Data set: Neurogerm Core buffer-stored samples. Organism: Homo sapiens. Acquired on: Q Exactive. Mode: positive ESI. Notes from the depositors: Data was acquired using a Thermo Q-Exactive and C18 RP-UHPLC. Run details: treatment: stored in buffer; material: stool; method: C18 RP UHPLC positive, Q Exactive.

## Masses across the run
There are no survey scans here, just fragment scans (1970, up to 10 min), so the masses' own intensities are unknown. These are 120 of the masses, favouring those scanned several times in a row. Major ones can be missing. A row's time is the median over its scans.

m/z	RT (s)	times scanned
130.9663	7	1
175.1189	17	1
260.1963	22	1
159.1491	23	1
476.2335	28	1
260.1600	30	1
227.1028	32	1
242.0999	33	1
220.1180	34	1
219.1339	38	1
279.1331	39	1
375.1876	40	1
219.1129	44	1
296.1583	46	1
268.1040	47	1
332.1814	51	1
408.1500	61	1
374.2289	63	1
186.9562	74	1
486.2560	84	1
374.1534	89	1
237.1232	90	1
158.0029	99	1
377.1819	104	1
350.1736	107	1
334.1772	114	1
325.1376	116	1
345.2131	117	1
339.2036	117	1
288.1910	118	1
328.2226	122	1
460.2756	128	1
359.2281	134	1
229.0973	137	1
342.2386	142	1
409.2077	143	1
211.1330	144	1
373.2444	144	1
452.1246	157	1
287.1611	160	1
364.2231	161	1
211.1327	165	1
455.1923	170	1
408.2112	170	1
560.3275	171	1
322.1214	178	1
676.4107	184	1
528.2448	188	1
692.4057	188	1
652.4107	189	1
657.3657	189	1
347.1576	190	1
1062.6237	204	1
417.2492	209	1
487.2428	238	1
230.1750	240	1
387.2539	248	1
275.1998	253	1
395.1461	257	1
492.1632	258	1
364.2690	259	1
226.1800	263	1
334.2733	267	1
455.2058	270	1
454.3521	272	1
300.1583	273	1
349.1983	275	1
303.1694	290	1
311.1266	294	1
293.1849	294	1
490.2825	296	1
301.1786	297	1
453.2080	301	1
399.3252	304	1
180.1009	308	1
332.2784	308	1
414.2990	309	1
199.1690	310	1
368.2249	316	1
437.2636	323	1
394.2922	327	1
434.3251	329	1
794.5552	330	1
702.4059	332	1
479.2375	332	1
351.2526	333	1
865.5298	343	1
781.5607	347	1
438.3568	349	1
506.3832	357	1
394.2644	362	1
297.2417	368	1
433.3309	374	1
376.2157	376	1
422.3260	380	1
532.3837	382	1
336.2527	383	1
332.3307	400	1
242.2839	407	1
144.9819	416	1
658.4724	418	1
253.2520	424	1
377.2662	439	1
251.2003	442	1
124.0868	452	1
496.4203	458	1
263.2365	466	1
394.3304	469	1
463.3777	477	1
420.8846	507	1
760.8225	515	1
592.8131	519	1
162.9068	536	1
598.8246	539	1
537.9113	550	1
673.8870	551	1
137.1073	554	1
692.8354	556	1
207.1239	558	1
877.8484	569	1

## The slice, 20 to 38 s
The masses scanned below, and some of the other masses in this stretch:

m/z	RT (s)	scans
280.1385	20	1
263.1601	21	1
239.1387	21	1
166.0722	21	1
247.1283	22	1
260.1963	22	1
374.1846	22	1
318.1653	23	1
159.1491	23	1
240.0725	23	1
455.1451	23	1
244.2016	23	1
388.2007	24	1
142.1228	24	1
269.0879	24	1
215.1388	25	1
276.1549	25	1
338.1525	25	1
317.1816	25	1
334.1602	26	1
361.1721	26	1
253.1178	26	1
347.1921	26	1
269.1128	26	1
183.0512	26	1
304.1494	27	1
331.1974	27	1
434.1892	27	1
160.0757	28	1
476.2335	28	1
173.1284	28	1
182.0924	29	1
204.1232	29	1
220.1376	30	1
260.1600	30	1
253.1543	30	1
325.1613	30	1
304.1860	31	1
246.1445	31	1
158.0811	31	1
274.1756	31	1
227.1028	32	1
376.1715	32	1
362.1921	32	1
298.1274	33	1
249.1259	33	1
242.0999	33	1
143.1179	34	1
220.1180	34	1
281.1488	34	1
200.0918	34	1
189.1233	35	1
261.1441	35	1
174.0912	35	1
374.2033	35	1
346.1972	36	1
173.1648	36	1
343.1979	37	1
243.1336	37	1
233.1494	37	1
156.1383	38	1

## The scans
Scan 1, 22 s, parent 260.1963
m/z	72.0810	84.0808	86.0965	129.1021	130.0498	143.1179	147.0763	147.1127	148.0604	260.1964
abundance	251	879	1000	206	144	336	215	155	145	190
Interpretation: Likely formula C12H25N3O3 ([M+H]+, ion C12H26N3O3+). Class: Carboxylic acids and derivatives.
Peak assignments:
260.1964 precursor
147.1127 C6H15N2O2+
147.0763 C5H11N2O3+
143.1179 C7H15N2O+
130.0498 C5H8NO3+
129.1021 C6H13N2O+
86.0965 C5H12N+
84.0808 C5H10N+
72.0810 C4H10N+
Structure candidates for C12H25N3O3 [M+H]+, most likely first:
0.17 isoleucyl-lysine, CCC(C)C(N)C(=O)NC(CCCCN)C(=O)O
0.10 leucyllysine, CC(C)CC(N)C(=O)NC(CCCCN)C(=O)O
0.04 H-Lys-Leu-OH, CC(C)CC(NC(=O)C(N)CCCCN)C(=O)O
0.04 Lysyl-Isoleucine, CCC(C)C(NC(=O)C(N)CCCCN)C(=O)O
0.65 something else

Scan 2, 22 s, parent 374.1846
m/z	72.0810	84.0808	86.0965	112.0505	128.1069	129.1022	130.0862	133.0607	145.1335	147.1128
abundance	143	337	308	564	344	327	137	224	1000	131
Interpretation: Small ions: 147.1128 C6H15N2O2+, 145.1335 C7H17N2O+, 130.0862 C6H12NO2+, 129.1022 C6H13N2O+, 128.1069 C7H14NO+, 112.0505 C4H6N3O+, 86.0965 C5H12N+, 84.0808 C5H10N+, 72.0810 C4H10N+. Often a marker: 86.0965 (leucine or isoleucine immonium), 84.0808 (lysine or pipecolate immonium); isomers are possible. No formula scored well. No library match.

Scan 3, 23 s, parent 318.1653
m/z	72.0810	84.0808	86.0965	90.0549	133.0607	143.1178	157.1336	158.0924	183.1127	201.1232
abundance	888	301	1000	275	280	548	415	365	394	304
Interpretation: Likely formula C13H23N3O6 ([M+H]+, ion C13H24N3O6+). Class: Polypeptides.
Peak assignments:
201.1232 C9H17N2O3+
183.1127 C9H15N2O2+
158.0924 C6H12N3O2+
157.1336 C8H17N2O+
143.1178 C7H15N2O+
133.0607 C4H9N2O3+
90.0549 C3H8NO2+
86.0965 C5H12N+
84.0808 C5H10N+
72.0810 C4H10N+
Structure candidates for C13H23N3O6 [M+H]+, most likely first:
0.22 Val-Ala-Glu, CC(NC(=O)C(N)C(C)C)C(=O)NC(CCC(=O)O)C(=O)O
0.78 something else

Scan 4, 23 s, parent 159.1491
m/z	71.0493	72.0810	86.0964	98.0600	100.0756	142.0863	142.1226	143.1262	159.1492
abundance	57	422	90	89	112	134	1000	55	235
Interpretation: Composition C8H19N2O+; not identified further.
Peak assignments:
159.1492 precursor
142.1226 C8H16NO+
100.0756 C5H10NO+
86.0964 C5H12N+
72.0810 C4H10N+
71.0493 C4H7O+

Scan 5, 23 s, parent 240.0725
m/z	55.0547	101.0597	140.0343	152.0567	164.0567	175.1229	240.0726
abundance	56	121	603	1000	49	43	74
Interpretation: Tentatively 9-Carboxymethoxymethylguanine, Nc1nc2c(ncn2COCC(=O)O)c(=O)[nH]1 (C8H9N5O4, [M+H]+). Class: Imidazopyrimidines.
Peak assignments:
240.0726 precursor
164.0567 C6H6N5O+
152.0567 C5H6N5O+
140.0343 C6H6NO3+
101.0597 C5H9O2+
55.0547 C4H7+
Structure candidates for C8H9N5O4 [M+H]+, most likely first:
0.65 9-Carboxymethoxymethylguanine, Nc1nc2c(ncn2COCC(=O)O)c(=O)[nH]1
0.35 something else

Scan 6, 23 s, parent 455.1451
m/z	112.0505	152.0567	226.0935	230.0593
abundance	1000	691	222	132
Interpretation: Small ions: 112.0505 C4H6N3O+. Candidate ion formulas, none certain: C24H19N6O4+ 0.12. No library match.

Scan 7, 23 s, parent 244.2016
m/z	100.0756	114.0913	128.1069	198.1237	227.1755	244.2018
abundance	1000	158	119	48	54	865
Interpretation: Likely formula C12H25N3O2 ([M+H]+, ion C12H26N3O2+). Class: Carboxylic acids and derivatives.
Peak assignments:
244.2018 precursor
227.1755 C12H23N2O2+
128.1069 C7H14NO+
114.0913 C6H12NO+
100.0756 C5H10NO+
Structure candidates for C12H25N3O2 [M+H]+, most likely first:
0.17 CCC(=O)NCCCCNCCCNC(C)=O (in silico)
0.04 CCC(=O)NCCCNCCCCNC(C)=O (in silico)
0.79 something else

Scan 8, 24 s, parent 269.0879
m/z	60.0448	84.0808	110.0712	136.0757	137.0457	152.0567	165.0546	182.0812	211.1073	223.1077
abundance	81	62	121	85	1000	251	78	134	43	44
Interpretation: Tentatively Inosine, O=c1nc[nH]c2c1ncn2C1OC(CO)C(O)C1O (C10H12N4O5, [M+H]+). Class: Purine nucleosides.
Peak assignments:
182.0812 C9H12NO3+
137.0457 C5H5N4O+
136.0757 C8H10NO+
110.0712 C5H8N3+
84.0808 C5H10N+
60.0448 C2H6NO+
Structure candidates for C10H12N4O5 [M+H]+, most likely first:
0.68 Inosine, O=c1nc[nH]c2c1ncn2C1OC(CO)C(O)C1O
0.04 Allopurinol riboside, OCC1OC(n2ncc3c(O)ncnc32)C(O)C1O
0.28 something else

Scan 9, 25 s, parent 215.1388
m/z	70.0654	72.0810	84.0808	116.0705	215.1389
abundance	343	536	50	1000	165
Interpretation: [M+H]+, C10H18N2O3, CC(C)C(N)C(=O)N1CCCC1C(=O)O, Valylproline [level 2]. Belongs to Organic acids and derivatives > Carboxylic acids and derivatives.
Peak assignments:
215.1389 precursor
116.0705 C5H10NO2+
84.0808 C5H10N+
72.0810 C4H10N+ valine immonium
70.0654 C4H8N+ pyrrolinium (proline/pyrrolidine immonium)

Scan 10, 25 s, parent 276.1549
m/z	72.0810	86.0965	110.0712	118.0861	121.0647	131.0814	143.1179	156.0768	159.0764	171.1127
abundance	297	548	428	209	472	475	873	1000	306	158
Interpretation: Likely formula C11H21N3O5 ([M+H]+, ion C11H22N3O5+).
Peak assignments:
171.1127 C8H15N2O2+
159.0764 C6H11N2O3+
156.0768 C6H10N3O2+
143.1179 C7H15N2O+
131.0814 C5H11N2O2+
121.0647 C8H9O+
118.0861 C5H12NO2+
110.0712 C5H8N3+
86.0965 C5H12N+
72.0810 C4H10N+
Structure candidates for C11H21N3O5 [M+H]+, most likely first:
0.15 Gly-Leu-Ser, CC(C)CC(NC(=O)CN)C(=O)NC(CO)C(=O)O
0.85 something else

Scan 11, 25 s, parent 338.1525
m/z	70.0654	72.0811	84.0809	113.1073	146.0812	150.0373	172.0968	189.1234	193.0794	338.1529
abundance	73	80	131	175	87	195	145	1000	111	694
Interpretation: Likely formula C16H23N3O3S ([M+H]+, ion C16H24N3O3S+).
Peak assignments:
338.1529 precursor
193.0794 C10H13N2S+
189.1234 C8H17N2O3+
172.0968 C8H14NO3+
150.0373 C8H8NS+
146.0812 C6H12NO3+
113.1073 C6H13N2+
84.0809 C5H10N+
72.0811 C4H10N+
70.0654 C4H8N+

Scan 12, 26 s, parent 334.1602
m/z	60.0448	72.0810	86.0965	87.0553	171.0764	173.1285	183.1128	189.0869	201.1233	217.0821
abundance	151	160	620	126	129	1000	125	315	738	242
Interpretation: Likely formula C13H23N3O7 ([M+H]+, ion C13H24N3O7+).
Peak assignments:
217.0821 C8H13N2O5+
201.1233 C9H17N2O3+
189.0869 C7H13N2O4+
183.1128 C9H15N2O2+
173.1285 C8H17N2O2+
171.0764 C7H11N2O3+
87.0553 C3H7N2O+
86.0965 C5H12N+
72.0810 C4H10N+
60.0448 C2H6NO+

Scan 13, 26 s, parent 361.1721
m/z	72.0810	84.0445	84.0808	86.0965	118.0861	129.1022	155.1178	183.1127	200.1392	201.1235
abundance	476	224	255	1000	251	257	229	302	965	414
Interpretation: Likely formula C14H24N4O7 ([M+H]+, ion C14H25N4O7+).
Peak assignments:
201.1235 C9H17N2O3+
200.1392 C9H18N3O2+
183.1127 C9H15N2O2+
155.1178 C8H15N2O+
129.1022 C6H13N2O+
118.0861 C5H12NO2+
86.0965 C5H12N+
84.0808 C5H10N+
84.0445 C4H6NO+
72.0810 C4H10N+

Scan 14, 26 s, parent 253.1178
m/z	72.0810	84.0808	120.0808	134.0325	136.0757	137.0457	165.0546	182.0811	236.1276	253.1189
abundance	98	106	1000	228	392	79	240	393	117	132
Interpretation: [M+H]+ of C12H16N2O4; a weak lead is H-Phe-Ser-OH, NC(Cc1ccccc1)C(=O)NC(CO)C(=O)O or something close to it. Class: Carboxylic acids and derivatives.
Peak assignments:
253.1189 precursor
182.0811 C9H12NO3+
165.0546 C9H9O3+
136.0757 C8H10NO+
120.0808 C8H10N+
84.0808 C5H10N+
72.0810 C4H10N+
Structure candidates for C12H16N2O4 [M+H]+, most likely first:
0.40 H-Phe-Ser-OH, NC(Cc1ccccc1)C(=O)NC(CO)C(=O)O
0.07 CC(N)C(=O)NC(Cc1ccc(O)cc1)C(=O)O
0.53 something else

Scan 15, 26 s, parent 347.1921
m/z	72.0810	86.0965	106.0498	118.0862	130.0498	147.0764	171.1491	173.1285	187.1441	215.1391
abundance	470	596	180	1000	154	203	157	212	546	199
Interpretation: Likely formula C14H26N4O6 ([M+H]+, ion C14H27N4O6+).
Peak assignments:
215.1391 C10H19N2O3+
187.1441 C9H19N2O2+
173.1285 C8H17N2O2+
171.1491 C9H19N2O+
147.0764 C5H11N2O3+
130.0498 C5H8NO3+
118.0862 C5H12NO2+
106.0498 C3H8NO3+
86.0965 C5H12N+
72.0810 C4H10N+

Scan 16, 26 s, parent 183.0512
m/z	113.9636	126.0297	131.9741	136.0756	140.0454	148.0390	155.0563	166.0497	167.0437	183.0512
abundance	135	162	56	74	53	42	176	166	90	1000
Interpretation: [M+H]+ of C6H6N4O3; a weak lead is 1-methyluric acid, Cn1c(=O)[nH]c2[nH]c(=O)[nH]c2c1=O or something close to it.

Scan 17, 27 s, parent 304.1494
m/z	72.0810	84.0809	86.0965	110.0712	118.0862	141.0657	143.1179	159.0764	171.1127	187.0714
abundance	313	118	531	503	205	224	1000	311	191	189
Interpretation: Likely formula C12H21N3O6 ([M+H]+, ion C12H22N3O6+).
Peak assignments:
187.0714 C7H11N2O4+
171.1127 C8H15N2O2+
159.0764 C6H11N2O3+
143.1179 C7H15N2O+
141.0657 C6H9N2O2+
118.0862 C5H12NO2+
110.0712 C5H8N3+
86.0965 C5H12N+
84.0809 C5H10N+
72.0810 C4H10N+
Structure candidates for C12H21N3O6 [M+H]+, most likely first:
0.09 Gly-Ile-Asp, CCC(C)C(NC(=O)CN)C(=O)NC(CC(=O)O)C(=O)O
0.04 Gly-Leu-Asp, CC(C)CC(NC(=O)CN)C(=O)NC(CC(=O)O)C(=O)O
0.87 something else

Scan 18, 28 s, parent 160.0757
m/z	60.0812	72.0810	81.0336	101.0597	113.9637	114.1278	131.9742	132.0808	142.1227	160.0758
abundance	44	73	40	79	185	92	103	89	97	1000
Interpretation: Composition C10H10NO+; not identified further. This scan alone may not settle the call.

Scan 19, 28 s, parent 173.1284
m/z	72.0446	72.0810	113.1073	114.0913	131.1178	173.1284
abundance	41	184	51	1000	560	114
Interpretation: [M+H]+, C8H16N2O2, N(CCCCNC(C)=O)C(C)=O, N-(4-acetamidobutyl)acetamide [level 2]. Compound class: Organic acids and derivatives > Carboxylic acids and derivatives.
Peak assignments:
173.1284 precursor
131.1178 C6H15N2O+
114.0913 C6H12NO+
113.1073 C6H13N2+
72.0810 C4H10N+
72.0446 C3H6NO+

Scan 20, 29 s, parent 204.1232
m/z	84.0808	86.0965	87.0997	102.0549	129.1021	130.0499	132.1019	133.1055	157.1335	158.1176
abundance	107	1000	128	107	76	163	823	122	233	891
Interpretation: Composition C9H18NO4+; not identified further. Class: Carboxylic acids and derivatives.
Peak assignments:
158.1176 C8H16NO2+
132.1019 C6H14NO2+
130.0499 C5H8NO3+
102.0549 C4H8NO2+
86.0965 C5H12N+
84.0808 C5H10N+

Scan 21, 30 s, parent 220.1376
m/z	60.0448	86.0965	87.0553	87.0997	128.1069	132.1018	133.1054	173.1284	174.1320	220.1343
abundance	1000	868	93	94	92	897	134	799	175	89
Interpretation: [M+H]+ of C9H18N2O4; a weak lead is Serylleucine, CC(C)CC(NC(=O)C(N)CO)C(=O)O or something close to it. Class: Carboxylic acids and derivatives. What was isolated is the M+1 isotope of that ion.

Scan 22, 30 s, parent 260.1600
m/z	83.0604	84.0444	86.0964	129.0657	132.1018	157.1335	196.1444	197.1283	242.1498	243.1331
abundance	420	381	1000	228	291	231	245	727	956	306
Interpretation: Likely formula C11H21N3O4 ([M+H]+, ion C11H22N3O4+). Class: Carboxylic acids and derivatives.
Peak assignments:
243.1331 C11H19N2O4+
242.1498 C11H20N3O3+
197.1283 C10H17N2O2+
196.1444 C10H18N3O+
157.1335 C8H17N2O+
132.1018 C6H14NO2+
129.0657 C5H9N2O2+
86.0964 C5H12N+
84.0444 C4H6NO+
83.0604 C4H7N2+
Structure candidates for C11H21N3O4 [M+H]+, most likely first:
0.10 Gln-Ile, CCC(C)C(NC(=O)C(N)CCC(N)=O)C(=O)O
0.06 Gln-Leu, CC(C)CC(NC(=O)C(N)CCC(N)=O)C(=O)O
0.84 something else

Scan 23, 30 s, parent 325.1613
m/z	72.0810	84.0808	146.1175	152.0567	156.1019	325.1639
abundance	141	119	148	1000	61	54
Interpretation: Level 2: Valacyclovir | C13H20N6O4 | [M+H]+ | CC(C)C(N)C(=O)OCCOCn1cnc2c(O)nc(=N)[nH]c21. Class: Carboxylic acids and derivatives.
Peak assignments:
325.1639 precursor
156.1019 C8H14NO2+
152.0567 C5H6N5O+
146.1175 C7H16NO2+
84.0808 C5H10N+
72.0810 C4H10N+ valine immonium

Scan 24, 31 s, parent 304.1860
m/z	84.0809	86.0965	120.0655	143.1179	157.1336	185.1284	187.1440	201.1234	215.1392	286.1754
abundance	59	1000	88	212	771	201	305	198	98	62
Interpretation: Likely formula C13H25N3O5 ([M+H]+, ion C13H26N3O5+). Class: Polypeptides.
Peak assignments:
286.1754 C13H24N3O4+
215.1392 C10H19N2O3+
201.1234 C9H17N2O3+
187.1440 C9H19N2O2+
185.1284 C9H17N2O2+
157.1336 C8H17N2O+
143.1179 C7H15N2O+
120.0655 C4H10NO3+
86.0965 C5H12N+
84.0809 C5H10N+
Structure candidates for C13H25N3O5 [M+H]+, most likely first:
0.24 Ile-Ala-Thr, CCC(C)C(N)C(=O)NC(C)C(=O)NC(C(=O)O)C(C)O
0.06 Leu-Ala-Thr, CC(C)CC(N)C(=O)NC(C)C(=O)NC(C(=O)O)C(C)O
0.70 something else

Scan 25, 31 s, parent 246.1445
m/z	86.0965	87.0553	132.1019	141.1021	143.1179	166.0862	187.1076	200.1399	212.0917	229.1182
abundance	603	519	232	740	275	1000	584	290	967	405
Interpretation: Likely formula C10H19N3O4 ([M+H]+, ion C10H20N3O4+). Class: Carboxylic acids and derivatives.
Peak assignments:
229.1182 C10H17N2O4+
200.1399 C9H18N3O2+
187.1076 C8H15N2O3+
166.0862 C9H12NO2+
143.1179 C7H15N2O+
141.1021 C7H13N2O+
132.1019 C6H14NO2+
87.0553 C3H7N2O+
86.0965 C5H12N+
Structure candidates for C10H19N3O4 [M+H]+, most likely first:
0.18 Asparaginyl-Isoleucine, CCC(C)C(NC(=O)C(N)CC(N)=O)C(=O)O
0.04 Asn-Leu, CC(C)CC(NC(=O)C(N)CC(N)=O)C(=O)O
0.78 something else

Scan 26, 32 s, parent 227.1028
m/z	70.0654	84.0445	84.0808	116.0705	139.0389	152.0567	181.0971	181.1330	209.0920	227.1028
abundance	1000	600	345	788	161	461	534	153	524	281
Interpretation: [M+H]+ of C10H14N2O4. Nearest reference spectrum PyroGlu-Pro, O=C1CCC(C(=O)N2CCCC2C(=O)O)N1; the fit is partial, so an isomer is as likely. Compound class: Organic acids and derivatives > Carboxylic acids and derivatives.
Peak assignments:
227.1028 precursor
209.0920 C10H13N2O3+
181.0971 C9H13N2O2+
116.0705 C5H10NO2+
84.0808 C5H10N+
84.0445 C4H6NO+
70.0654 C4H8N+

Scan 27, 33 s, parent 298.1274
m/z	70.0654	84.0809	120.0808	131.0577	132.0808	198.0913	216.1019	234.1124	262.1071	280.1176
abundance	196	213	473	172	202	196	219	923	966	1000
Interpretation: Likely formula C14H19NO6 ([M+H]+, ion C14H20NO6+). Class: Carboxylic acids and derivatives.
Peak assignments:
280.1176 C14H18NO5+
262.1071 C14H16NO4+
234.1124 C13H16NO3+
216.1019 C13H14NO2+
198.0913 C13H12NO+
132.0808 C9H10N+
120.0808 C8H10N+
84.0809 C5H10N+
70.0654 C4H8N+
Structure candidates for C14H19NO6 [M+H]+, most likely first:
0.24 O=C(O)C(Cc1ccccc1)NCC1(O)OCC(O)C1O
0.19 O=C(O)C(Cc1ccccc1)NCC(=O)C(O)C(O)CO
0.57 something else

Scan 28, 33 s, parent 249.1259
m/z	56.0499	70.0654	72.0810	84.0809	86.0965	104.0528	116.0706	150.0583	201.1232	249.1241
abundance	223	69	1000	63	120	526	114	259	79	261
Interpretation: Level 3: C10H20N2O3S | [M+H]+ | CSCCC(NC(=O)C(N)C(C)C)C(=O)O or isomer Alternative with the same formula: met-val (CSCCC(N)C(=O)NC(C(=O)O)C(C)C). Belongs to Organic acids and derivatives / Carboxylic acids and derivatives.
Peak assignments:
249.1241 precursor
201.1232 C9H17N2O3+
150.0583 C5H12NO2S+
104.0528 C4H10NS+
86.0965 C5H12N+
84.0809 C5H10N+
72.0810 C4H10N+
70.0654 C4H8N+
56.0499 C3H6N+

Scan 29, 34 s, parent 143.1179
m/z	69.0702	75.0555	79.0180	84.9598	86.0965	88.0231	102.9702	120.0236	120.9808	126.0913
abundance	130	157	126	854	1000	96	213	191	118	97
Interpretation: Ion formula probably C7H15N2O+. Some main peaks are unassigned, so the spectrum may be mixed.

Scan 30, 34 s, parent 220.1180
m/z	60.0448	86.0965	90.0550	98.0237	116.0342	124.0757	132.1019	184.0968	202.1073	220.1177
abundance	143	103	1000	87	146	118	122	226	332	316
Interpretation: Level 2: pantothenic acid | C9H17NO5 | [M+H]+ | CC(C)(CO)C(O)C(=O)NCCC(=O)O. Belongs to Organooxygen compounds.
Peak assignments:
220.1177 precursor
202.1073 C9H16NO4+
184.0968 C9H14NO3+
124.0757 C7H10NO+
116.0342 C4H6NO3+
98.0237 C4H4NO2+
90.0550 C3H8NO2+
86.0965 C5H12N+

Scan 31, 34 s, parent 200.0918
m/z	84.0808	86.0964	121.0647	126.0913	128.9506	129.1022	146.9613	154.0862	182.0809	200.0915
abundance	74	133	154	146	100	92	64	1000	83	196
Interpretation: Composition C9H14NO4+; not identified further.
Peak assignments:
200.0915 precursor
182.0809 C9H12NO3+
154.0862 C8H12NO2+
126.0913 C7H12NO+
121.0647 C8H9O+
86.0964 C5H12N+
84.0808 C5H10N+

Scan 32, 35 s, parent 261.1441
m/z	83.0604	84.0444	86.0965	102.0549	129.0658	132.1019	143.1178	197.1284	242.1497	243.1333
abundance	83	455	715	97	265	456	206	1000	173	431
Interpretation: Likely formula C11H20N2O5 ([M+H]+, ion C11H21N2O5+). Class: Carboxylic acids and derivatives.
Peak assignments:
243.1333 C11H19N2O4+
197.1284 C10H17N2O2+
143.1178 C7H15N2O+
132.1019 C6H14NO2+
129.0658 C5H9N2O2+
102.0549 C4H8NO2+
86.0965 C5H12N+
84.0444 C4H6NO+
83.0604 C4H7N2+
Structure candidates for C11H20N2O5 [M+H]+, most likely first:
0.43 glutamylisoleucine, CCC(C)C(NC(=O)C(N)CCC(=O)O)C(=O)O
0.03 Glu-Leu, CC(C)CC(NC(=O)C(N)CCC(=O)O)C(=O)O
0.03 gamma-Glu-Ile, CCC(C)C(NC(=O)CCC(N)C(=O)O)C(=O)O
0.51 something else

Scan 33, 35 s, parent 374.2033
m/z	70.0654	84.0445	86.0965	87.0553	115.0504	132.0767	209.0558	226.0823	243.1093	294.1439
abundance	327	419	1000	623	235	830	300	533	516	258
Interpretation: [M+H]+ of C15H27N5O6; a weak lead is Asn-Gln-Ile, CCC(C)C(NC(=O)C(CCC(N)=O)NC(=O)C(N)CC(N)=O)C(=O)O or something close to it. Class: Polypeptides.
Peak assignments:
294.1439 C14H20N3O4+
243.1093 C9H15N4O4+
226.0823 C9H12N3O4+
132.0767 C4H10N3O2+
115.0504 C4H7N2O2+
87.0553 C3H7N2O+
86.0965 C5H12N+
84.0445 C4H6NO+
70.0654 C4H8N+
Structure candidates for C15H27N5O6 [M+H]+, most likely first:
0.20 Asn-Gln-Ile, CCC(C)C(NC(=O)C(CCC(N)=O)NC(=O)C(N)CC(N)=O)C(=O)O
0.11 Asn-Gln-Leu, CC(C)CC(NC(=O)C(CCC(N)=O)NC(=O)C(N)CC(N)=O)C(=O)O
0.69 something else

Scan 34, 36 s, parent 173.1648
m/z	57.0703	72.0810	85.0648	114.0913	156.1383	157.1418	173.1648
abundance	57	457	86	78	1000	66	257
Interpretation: Composition C9H21N2O+; not identified further. Class: Carboximidic acids and derivatives.
Peak assignments:
173.1648 precursor
156.1383 C9H18NO+
114.0913 C6H12NO+
85.0648 C5H9O+
72.0810 C4H10N+
57.0703 C4H9+

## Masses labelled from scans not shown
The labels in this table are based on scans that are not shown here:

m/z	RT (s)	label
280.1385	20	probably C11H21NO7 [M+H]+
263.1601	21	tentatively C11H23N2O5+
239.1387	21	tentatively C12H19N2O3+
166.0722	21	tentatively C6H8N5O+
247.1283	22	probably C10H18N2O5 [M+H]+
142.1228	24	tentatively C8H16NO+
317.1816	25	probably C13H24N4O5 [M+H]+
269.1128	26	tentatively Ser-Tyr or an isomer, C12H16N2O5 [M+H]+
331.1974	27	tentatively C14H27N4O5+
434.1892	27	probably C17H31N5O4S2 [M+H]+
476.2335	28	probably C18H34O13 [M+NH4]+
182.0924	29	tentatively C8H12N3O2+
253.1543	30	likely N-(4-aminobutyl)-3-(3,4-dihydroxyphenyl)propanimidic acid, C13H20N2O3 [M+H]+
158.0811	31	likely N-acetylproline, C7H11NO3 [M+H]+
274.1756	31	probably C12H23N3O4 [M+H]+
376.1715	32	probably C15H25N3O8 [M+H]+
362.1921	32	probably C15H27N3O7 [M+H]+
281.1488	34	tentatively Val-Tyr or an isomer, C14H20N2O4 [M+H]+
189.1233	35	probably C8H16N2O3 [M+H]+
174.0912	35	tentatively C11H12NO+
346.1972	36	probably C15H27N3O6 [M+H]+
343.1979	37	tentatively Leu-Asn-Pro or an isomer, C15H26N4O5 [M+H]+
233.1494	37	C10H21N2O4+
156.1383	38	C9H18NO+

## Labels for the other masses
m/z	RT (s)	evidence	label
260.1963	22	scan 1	probably C12H25N3O3 [M+H]+
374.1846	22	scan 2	no label
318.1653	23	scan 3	probably C13H23N3O6 [M+H]+
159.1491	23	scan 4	C8H19N2O+
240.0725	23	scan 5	tentatively 9-Carboxymethoxymethylguanine, C8H9N5O4 [M+H]+
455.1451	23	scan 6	no label
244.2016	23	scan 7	probably C12H25N3O2 [M+H]+
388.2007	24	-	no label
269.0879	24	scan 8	tentatively Inosine, C10H12N4O5 [M+H]+
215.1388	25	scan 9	putatively Valylproline, C10H18N2O3 [M+H]+
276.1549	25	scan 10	probably C11H21N3O5 [M+H]+
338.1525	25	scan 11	probably C16H23N3O3S [M+H]+
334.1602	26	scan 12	probably C13H23N3O7 [M+H]+
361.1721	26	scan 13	probably C14H24N4O7 [M+H]+
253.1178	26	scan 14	tentatively H-Phe-Ser-OH or an isomer, C12H16N2O4 [M+H]+
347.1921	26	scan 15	probably C14H26N4O6 [M+H]+
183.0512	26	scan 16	tentatively 1-methyluric acid or an isomer, C6H6N4O3 [M+H]+
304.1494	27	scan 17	probably C12H21N3O6 [M+H]+
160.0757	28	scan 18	probably C10H10NO+
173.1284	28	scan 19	putatively N-(4-acetamidobutyl)acetamide, C8H16N2O2 [M+H]+
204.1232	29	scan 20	C9H18NO4+
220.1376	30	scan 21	perhaps an isotope peak of C9H19N2O4+
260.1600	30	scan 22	probably C11H21N3O4 [M+H]+
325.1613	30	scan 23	putatively Valacyclovir, C13H20N6O4 [M+H]+
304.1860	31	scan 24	probably C13H25N3O5 [M+H]+
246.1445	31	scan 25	probably C10H19N3O4 [M+H]+
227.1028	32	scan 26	tentatively PyroGlu-Pro or an isomer, C10H14N2O4 [M+H]+
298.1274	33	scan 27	probably C14H19NO6 [M+H]+
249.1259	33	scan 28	tentatively CSCCC(NC(=O)C(N)C(C)C)C(=O)O or an isomer, C10H20N2O3S [M+H]+
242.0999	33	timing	probably [M+Na]+ of the molecule that gives 220.1180 (putatively pantothenic acid)
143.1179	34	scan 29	tentatively C7H15N2O+ (the spectrum may be mixed)
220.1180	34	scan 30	putatively pantothenic acid, C9H17NO5 [M+H]+
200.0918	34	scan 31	C9H14NO4+
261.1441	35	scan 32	probably C11H20N2O5 [M+H]+
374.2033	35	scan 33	tentatively Asn-Gln-Ile or an isomer, C15H27N5O6 [M+H]+
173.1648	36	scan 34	C9H21N2O+
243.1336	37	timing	probably [M+H-H2O]+ of the molecule that gives 261.1441 (C11H20N2O5)

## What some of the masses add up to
- At 34 s, 2 masses probably come from one molecule, putatively pantothenic acid (C9H17NO5): 220.1180 [M+H]+ and 242.0999 [M+Na]+.
- At 35 s, 2 masses probably come from one molecule, C11H20N2O5: 261.1441 [M+H]+ and 243.1336 [M+H-H2O]+.